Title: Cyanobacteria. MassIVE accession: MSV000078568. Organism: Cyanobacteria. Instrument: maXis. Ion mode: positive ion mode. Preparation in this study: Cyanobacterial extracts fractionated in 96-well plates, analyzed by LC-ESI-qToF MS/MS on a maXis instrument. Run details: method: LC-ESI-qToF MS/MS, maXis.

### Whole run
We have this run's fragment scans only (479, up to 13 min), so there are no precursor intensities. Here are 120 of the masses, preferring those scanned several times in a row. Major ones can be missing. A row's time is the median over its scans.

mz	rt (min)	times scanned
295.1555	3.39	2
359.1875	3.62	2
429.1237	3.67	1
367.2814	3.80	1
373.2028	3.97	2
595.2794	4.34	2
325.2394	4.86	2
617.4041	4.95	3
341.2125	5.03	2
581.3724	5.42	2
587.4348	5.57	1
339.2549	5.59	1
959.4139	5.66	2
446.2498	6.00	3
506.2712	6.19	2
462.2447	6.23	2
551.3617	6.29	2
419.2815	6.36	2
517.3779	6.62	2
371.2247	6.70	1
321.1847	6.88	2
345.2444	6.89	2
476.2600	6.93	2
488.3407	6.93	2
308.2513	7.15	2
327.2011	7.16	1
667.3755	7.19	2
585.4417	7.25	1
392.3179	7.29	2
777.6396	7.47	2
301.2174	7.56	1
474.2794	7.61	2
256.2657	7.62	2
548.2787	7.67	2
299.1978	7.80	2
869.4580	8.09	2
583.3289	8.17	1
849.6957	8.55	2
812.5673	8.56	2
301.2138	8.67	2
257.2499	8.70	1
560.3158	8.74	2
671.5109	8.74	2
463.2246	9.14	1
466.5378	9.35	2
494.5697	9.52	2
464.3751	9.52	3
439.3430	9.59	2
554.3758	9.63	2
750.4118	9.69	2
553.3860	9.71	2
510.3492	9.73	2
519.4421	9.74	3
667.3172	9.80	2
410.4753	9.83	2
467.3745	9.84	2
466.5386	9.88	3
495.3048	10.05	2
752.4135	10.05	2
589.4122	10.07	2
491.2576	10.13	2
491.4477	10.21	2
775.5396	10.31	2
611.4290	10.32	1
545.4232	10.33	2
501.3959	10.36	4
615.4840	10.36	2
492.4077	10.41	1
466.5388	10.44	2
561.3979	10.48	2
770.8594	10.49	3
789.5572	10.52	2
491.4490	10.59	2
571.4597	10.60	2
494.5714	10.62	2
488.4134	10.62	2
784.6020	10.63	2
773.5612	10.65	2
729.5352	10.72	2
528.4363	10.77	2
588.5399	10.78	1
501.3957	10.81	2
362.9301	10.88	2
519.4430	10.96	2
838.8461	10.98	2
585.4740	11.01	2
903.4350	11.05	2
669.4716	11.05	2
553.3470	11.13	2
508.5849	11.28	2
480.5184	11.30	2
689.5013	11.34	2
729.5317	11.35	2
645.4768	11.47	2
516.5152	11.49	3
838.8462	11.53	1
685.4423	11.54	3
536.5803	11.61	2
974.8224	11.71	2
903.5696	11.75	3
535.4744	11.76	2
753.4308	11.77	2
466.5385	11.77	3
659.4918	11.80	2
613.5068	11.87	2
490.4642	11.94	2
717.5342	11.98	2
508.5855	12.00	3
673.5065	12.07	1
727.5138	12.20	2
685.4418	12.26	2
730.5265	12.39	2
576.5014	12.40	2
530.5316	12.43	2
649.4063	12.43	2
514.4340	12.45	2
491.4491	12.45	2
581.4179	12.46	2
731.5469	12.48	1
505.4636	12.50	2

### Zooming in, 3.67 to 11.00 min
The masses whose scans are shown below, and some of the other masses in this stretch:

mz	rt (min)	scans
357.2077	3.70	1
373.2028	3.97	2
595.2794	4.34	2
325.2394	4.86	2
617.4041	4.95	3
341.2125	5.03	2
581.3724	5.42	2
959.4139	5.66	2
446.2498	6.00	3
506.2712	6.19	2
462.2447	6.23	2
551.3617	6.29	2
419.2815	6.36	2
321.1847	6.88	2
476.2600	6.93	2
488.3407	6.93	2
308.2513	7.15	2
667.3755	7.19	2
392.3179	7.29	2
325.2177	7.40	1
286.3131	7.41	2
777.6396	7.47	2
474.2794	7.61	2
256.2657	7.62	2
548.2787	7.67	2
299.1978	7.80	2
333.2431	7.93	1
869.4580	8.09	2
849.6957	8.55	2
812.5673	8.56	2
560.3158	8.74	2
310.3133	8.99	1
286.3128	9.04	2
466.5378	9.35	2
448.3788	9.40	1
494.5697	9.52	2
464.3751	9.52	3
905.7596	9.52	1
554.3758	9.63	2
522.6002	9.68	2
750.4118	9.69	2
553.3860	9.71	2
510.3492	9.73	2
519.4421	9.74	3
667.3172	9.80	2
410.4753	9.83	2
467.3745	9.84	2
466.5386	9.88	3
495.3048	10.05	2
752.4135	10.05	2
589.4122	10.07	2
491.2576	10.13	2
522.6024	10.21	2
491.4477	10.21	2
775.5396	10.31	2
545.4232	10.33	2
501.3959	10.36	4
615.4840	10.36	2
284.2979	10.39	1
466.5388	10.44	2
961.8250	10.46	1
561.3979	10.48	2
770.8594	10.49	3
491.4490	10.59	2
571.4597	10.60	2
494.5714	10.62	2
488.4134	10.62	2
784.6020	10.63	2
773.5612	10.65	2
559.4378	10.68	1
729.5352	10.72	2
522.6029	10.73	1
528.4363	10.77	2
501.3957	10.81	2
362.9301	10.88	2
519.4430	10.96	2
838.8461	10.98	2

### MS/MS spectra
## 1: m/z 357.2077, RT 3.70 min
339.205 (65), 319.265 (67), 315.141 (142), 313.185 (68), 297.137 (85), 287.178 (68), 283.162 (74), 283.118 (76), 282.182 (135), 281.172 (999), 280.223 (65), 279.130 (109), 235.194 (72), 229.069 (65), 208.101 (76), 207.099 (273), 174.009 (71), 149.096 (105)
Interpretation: Ion formula probably C20H30NaO4+. This scan alone may not settle the call.
Fragment ions: 207.099: C10H16NaO3+ | 149.096: C10H13O+

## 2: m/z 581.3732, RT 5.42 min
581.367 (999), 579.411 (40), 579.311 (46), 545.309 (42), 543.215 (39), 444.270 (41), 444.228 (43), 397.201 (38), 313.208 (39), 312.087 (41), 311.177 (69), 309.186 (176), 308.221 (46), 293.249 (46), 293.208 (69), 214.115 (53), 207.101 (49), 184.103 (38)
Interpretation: Ion C30H54NaO9+, likely [M+Na]+ of C30H54O9; structure open. This ion alone may not settle the call.
Fragment ions: 581.367: C30H54NaO9+ precursor | 309.186: C21H25O2+ | 293.249: C19H33O2+

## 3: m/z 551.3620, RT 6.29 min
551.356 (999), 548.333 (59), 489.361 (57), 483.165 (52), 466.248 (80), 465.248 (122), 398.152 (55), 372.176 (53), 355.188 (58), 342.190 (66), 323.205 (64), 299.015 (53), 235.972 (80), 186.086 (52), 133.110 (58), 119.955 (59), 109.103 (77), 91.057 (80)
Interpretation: Ion formula probably C29H52NaO8+. This ion alone may not settle the call.

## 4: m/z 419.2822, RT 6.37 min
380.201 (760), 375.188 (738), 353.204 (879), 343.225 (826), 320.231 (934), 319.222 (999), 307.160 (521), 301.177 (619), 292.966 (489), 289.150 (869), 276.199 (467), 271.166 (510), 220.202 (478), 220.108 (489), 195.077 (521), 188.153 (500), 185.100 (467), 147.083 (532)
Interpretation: Ion formula probably C23H40NaO5+. This ion alone may not settle the call.

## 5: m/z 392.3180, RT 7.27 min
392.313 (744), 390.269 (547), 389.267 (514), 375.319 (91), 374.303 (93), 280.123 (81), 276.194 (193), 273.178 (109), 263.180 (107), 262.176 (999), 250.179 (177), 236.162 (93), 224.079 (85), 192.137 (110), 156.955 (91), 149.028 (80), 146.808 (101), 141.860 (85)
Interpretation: Ion formula probably C24H42NO3+. This scan alone may not settle the call. Some main peaks are unassigned, so the spectrum may be mixed.

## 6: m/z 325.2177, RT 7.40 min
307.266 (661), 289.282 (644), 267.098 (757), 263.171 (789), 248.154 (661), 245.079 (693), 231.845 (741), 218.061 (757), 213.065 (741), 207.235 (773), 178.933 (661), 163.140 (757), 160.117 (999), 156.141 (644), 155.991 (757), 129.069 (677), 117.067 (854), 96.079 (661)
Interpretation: Ion formula probably C20H30NaO2+. This ion alone may not settle the call.

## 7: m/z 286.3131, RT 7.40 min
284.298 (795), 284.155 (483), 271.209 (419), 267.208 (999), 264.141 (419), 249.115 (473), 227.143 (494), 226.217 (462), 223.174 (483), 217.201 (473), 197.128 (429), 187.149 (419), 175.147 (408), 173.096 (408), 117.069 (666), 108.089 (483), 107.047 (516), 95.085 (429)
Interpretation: Ion formula probably C18H40NO+. This scan alone may not settle the call.

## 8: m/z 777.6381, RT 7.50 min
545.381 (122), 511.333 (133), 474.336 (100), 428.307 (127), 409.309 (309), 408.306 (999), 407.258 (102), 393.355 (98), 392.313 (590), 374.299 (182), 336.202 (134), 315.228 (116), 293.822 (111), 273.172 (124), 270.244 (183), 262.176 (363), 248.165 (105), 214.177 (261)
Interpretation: Ion formula probably C51H85O5+.

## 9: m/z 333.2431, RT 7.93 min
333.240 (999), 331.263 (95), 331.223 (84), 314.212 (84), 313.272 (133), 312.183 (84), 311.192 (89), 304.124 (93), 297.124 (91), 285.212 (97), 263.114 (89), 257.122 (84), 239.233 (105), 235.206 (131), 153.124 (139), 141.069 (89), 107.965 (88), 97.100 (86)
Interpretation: Ion formula probably C21H33O3+. This ion alone may not settle the call.

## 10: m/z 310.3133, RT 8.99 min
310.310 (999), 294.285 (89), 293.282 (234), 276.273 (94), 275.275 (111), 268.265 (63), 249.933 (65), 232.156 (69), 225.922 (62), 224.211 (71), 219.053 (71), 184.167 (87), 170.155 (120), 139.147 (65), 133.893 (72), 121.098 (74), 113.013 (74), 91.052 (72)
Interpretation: Ion formula probably C20H40NO+. This scan alone may not settle the call.

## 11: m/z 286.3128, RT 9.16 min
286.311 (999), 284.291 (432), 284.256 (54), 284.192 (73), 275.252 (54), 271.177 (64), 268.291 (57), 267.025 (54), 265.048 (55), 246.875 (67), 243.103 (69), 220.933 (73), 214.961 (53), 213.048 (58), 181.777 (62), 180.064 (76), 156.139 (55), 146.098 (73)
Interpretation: The ion is C18H40NO+. This scan alone may not settle the call.

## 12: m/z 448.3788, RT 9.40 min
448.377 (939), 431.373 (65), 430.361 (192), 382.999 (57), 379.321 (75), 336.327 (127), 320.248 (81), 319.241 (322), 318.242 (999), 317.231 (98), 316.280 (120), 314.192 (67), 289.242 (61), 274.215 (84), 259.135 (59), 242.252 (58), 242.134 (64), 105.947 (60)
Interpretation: Ion formula probably C28H50NO3+.
Fragment ions: 448.377: C28H50NO3+ precursor | 379.321: C24H43O3+ | 336.327: C22H42NO+ | 318.242: C20H32NO2+ | 274.215: C18H28NO+

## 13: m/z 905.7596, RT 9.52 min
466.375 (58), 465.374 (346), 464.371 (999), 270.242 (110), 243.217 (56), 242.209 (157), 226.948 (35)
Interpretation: Ion C52H102N2NaO8+, likely [2M+Na]+ of C26H51NO4; structure open. This ion alone may not settle the call.
Fragment ions: 466.375: C24H52NO7+ | 270.242: C16H32NO2+ | 242.209: C14H28NO2+

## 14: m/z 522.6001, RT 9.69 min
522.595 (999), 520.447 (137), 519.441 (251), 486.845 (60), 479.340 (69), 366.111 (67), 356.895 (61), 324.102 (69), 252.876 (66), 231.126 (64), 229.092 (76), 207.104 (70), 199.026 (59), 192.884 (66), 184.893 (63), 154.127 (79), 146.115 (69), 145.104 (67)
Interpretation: Ion formula probably C36H76N+. This scan alone may not settle the call.

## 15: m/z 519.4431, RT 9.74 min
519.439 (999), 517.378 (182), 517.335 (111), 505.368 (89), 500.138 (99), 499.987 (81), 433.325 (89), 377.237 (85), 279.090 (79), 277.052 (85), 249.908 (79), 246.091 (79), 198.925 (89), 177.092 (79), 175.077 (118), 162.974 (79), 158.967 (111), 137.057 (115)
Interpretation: Ion formula probably C33H59O4+. This ion alone may not settle the call.

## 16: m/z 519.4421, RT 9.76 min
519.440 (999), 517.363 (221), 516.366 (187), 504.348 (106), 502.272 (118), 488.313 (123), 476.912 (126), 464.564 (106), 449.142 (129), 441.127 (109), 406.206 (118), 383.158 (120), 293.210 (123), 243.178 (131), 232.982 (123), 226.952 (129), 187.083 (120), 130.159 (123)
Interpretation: Ion formula probably C33H59O4+. This ion alone may not settle the call. Some main peaks are unassigned, so the spectrum may be mixed.

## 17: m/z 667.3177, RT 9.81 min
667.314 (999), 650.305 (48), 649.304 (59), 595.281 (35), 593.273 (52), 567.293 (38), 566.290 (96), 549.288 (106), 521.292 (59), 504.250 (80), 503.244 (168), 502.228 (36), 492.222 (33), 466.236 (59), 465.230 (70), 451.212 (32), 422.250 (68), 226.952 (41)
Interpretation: Ion C38H43N4O7+, likely [M+H]+ of C38H42N4O7; structure open. This scan alone may not settle the call.
Fragment ions: 667.314: C38H43N4O7+ precursor | 649.304: C38H41N4O6+ | 595.281: C36H39N2O6+ | 593.273: C35H37N4O5+ | 492.222: C32H30NO4+
Structure candidates for C38H42N4O7 [M+H]+, most likely first: C=Cc1c(C)c2cc3nc(c4c5nc(cc6[nH]c(cc1[nH]2)c(C)c6CC)C(C)=C5C(=O)OC4(O)C(=O)OCC)C(CCC(=O)OCC)C3C, p=32% | COC(=O)CCC1=C(C)C2=NC1=CC1=NC(=Cc3[nH]c(c(=C(C)O)c3C)=CC3=NC(=C2)C(CCC(=O)OC)=C3C)C(C)=C1CCC(=O)OC, p=4% | CCOC(=O)CC(O)=c1c(C)c2[nH]c1=CC1=NC(=CC3=NC(=CC4=NC(=C2)C(C)=C4CCC(=O)OC)C(CCC(=O)OC)=C3C)C(C)=C1C, p=3% | none of these, p=61%

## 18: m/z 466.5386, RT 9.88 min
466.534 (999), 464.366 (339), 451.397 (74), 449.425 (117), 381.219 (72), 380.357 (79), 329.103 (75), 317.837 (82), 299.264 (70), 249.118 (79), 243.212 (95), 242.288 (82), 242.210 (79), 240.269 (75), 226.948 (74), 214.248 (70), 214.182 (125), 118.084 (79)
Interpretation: Ion formula probably C32H68N+. This scan alone may not settle the call.

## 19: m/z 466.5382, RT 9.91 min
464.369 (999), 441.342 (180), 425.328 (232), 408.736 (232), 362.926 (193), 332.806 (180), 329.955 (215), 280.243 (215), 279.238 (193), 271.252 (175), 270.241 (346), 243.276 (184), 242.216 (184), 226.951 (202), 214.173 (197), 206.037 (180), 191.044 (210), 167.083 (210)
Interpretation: Ion formula probably C32H68N+. This scan alone may not settle the call.

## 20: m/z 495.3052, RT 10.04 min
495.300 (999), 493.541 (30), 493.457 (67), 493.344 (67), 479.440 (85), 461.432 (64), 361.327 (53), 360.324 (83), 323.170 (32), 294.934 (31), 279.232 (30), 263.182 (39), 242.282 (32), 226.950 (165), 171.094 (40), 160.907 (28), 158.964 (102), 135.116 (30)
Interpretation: Ion formula probably C29H45NaO3P+. This ion alone may not settle the call.

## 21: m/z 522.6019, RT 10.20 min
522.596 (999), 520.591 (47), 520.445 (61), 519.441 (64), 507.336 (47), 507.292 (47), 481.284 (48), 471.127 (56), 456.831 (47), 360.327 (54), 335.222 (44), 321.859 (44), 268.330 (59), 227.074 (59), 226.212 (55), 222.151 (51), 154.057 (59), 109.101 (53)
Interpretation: Ion formula probably C36H76N+. This scan alone may not settle the call.

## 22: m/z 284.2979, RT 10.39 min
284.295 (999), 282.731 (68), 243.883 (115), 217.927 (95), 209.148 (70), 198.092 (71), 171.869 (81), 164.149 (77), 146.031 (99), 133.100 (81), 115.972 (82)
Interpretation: Ion formula probably C18H38NO+. This scan alone may not settle the call.

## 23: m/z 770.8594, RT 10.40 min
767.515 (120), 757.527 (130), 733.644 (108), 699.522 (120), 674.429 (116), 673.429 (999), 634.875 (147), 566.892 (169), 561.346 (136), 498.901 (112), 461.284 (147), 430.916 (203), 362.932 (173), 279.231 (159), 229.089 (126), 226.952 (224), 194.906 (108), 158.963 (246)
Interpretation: Reads as salt cluster ion (C11H7O18F6Na10+). This scan alone may not settle the call.

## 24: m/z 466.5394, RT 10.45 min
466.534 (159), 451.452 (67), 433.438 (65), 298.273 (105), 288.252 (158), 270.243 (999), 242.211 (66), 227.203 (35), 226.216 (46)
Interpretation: Ion formula probably C32H68N+. This scan alone may not settle the call. Some main peaks are unassigned, so the spectrum may be mixed.

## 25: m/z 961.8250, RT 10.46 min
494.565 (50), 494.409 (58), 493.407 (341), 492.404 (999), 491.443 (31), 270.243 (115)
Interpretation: Ion formula probably C56H110N2NaO8+. This ion alone may not settle the call.
Fragment ions: 494.565: C34H72N+ | 270.243: C16H32NO2+

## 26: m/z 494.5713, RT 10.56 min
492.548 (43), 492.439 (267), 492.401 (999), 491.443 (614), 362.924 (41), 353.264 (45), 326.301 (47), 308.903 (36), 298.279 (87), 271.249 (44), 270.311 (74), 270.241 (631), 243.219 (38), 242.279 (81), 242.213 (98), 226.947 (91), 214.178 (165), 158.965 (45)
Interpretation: Ion formula probably C34H72N+. This scan alone may not settle the call.

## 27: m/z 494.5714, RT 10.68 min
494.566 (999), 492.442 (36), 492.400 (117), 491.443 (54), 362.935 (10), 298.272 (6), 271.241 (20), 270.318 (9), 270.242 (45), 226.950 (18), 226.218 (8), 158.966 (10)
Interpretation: Ion formula probably C34H72N+. This scan alone may not settle the call.

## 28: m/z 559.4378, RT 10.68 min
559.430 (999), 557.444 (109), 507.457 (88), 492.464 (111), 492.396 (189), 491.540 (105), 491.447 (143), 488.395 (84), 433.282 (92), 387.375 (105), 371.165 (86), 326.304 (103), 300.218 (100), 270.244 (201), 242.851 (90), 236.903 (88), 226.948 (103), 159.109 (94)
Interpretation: Ion formula probably C33H60NaO5+. This ion alone may not settle the call.

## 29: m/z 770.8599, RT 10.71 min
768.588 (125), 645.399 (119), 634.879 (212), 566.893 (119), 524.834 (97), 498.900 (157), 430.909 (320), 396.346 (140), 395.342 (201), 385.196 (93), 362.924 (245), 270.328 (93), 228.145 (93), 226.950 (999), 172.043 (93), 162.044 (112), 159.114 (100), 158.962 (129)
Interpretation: Reads as salt cluster ion (C11H7O18F6Na10+). This scan alone may not settle the call.

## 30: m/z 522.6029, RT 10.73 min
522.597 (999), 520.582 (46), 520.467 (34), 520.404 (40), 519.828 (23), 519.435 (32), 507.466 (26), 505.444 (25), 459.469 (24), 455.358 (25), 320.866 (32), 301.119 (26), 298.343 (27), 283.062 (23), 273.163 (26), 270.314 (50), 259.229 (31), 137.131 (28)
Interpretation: Ion formula probably C36H76N+. This scan alone may not settle the call.

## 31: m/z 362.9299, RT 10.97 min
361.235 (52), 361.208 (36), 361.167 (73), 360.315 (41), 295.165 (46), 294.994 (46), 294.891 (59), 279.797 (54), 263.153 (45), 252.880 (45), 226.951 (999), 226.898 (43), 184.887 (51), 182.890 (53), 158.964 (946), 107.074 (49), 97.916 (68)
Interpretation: Reads as salt cluster ion.

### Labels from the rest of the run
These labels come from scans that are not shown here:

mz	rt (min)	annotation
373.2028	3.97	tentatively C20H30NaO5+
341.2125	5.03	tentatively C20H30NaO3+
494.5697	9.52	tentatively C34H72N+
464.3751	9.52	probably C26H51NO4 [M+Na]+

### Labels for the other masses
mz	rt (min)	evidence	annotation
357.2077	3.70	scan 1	tentatively C20H30NaO4+
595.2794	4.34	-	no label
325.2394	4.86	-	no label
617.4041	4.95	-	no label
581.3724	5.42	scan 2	probably C30H54O9 [M+Na]+
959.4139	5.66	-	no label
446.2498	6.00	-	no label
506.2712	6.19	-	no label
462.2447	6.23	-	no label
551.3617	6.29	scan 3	tentatively C29H52NaO8+
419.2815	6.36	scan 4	tentatively C23H40NaO5+
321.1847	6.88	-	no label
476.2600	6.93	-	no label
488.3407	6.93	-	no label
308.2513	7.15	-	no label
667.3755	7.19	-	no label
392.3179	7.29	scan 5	tentatively C24H42NO3+ (the spectrum may be mixed)
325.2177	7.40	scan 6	tentatively C20H30NaO2+
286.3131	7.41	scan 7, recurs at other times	tentatively C18H40NO+ (perhaps background, or a peak's tail)
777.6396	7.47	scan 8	tentatively C51H85O5+
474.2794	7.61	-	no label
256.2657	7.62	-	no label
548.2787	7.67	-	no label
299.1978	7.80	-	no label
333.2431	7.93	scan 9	tentatively C21H33O3+
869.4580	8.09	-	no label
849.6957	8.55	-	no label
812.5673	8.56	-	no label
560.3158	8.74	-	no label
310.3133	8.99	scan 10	tentatively C20H40NO+
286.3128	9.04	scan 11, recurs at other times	probably C18H40NO+ (perhaps background, or a peak's tail)
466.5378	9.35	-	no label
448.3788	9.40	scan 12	tentatively C28H50NO3+
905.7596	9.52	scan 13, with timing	probably [2M+Na]+ of the molecule that gives 464.3751 (C26H51NO4)
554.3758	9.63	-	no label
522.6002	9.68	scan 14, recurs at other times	tentatively C36H76N+ (perhaps background, or a peak's tail)
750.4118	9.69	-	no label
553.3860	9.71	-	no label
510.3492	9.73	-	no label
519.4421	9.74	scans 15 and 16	tentatively C33H59O4+
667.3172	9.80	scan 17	probably C38H42N4O7 [M+H]+
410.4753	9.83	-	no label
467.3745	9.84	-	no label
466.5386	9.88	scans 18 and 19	tentatively C32H68N+
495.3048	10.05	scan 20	tentatively C29H45NaO3P+
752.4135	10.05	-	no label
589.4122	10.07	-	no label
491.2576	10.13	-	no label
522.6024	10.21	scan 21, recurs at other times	tentatively C36H76N+ (perhaps background, or a peak's tail)
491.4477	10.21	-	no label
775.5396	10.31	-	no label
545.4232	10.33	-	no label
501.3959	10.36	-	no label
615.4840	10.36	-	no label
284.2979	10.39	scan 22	tentatively C18H38NO+
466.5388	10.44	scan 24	tentatively C32H68N+ (the spectrum may be mixed)
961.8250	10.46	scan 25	tentatively C56H110N2NaO8+
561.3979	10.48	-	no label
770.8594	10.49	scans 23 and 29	probably a salt cluster ion
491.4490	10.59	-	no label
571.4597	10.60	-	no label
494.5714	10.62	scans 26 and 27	tentatively C34H72N+
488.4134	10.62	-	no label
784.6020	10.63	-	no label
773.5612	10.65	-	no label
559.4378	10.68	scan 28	tentatively C33H60NaO5+
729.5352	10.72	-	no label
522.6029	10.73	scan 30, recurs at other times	tentatively C36H76N+ (perhaps background, or a peak's tail)
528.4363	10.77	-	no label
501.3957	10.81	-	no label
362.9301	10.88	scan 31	probably a salt cluster ion
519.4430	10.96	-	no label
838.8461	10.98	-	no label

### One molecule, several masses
- At 9.52 min, 2 masses probably come from one molecule, C26H51NO4: 464.3751 [M+Na]+ and 905.7596 [2M+Na]+.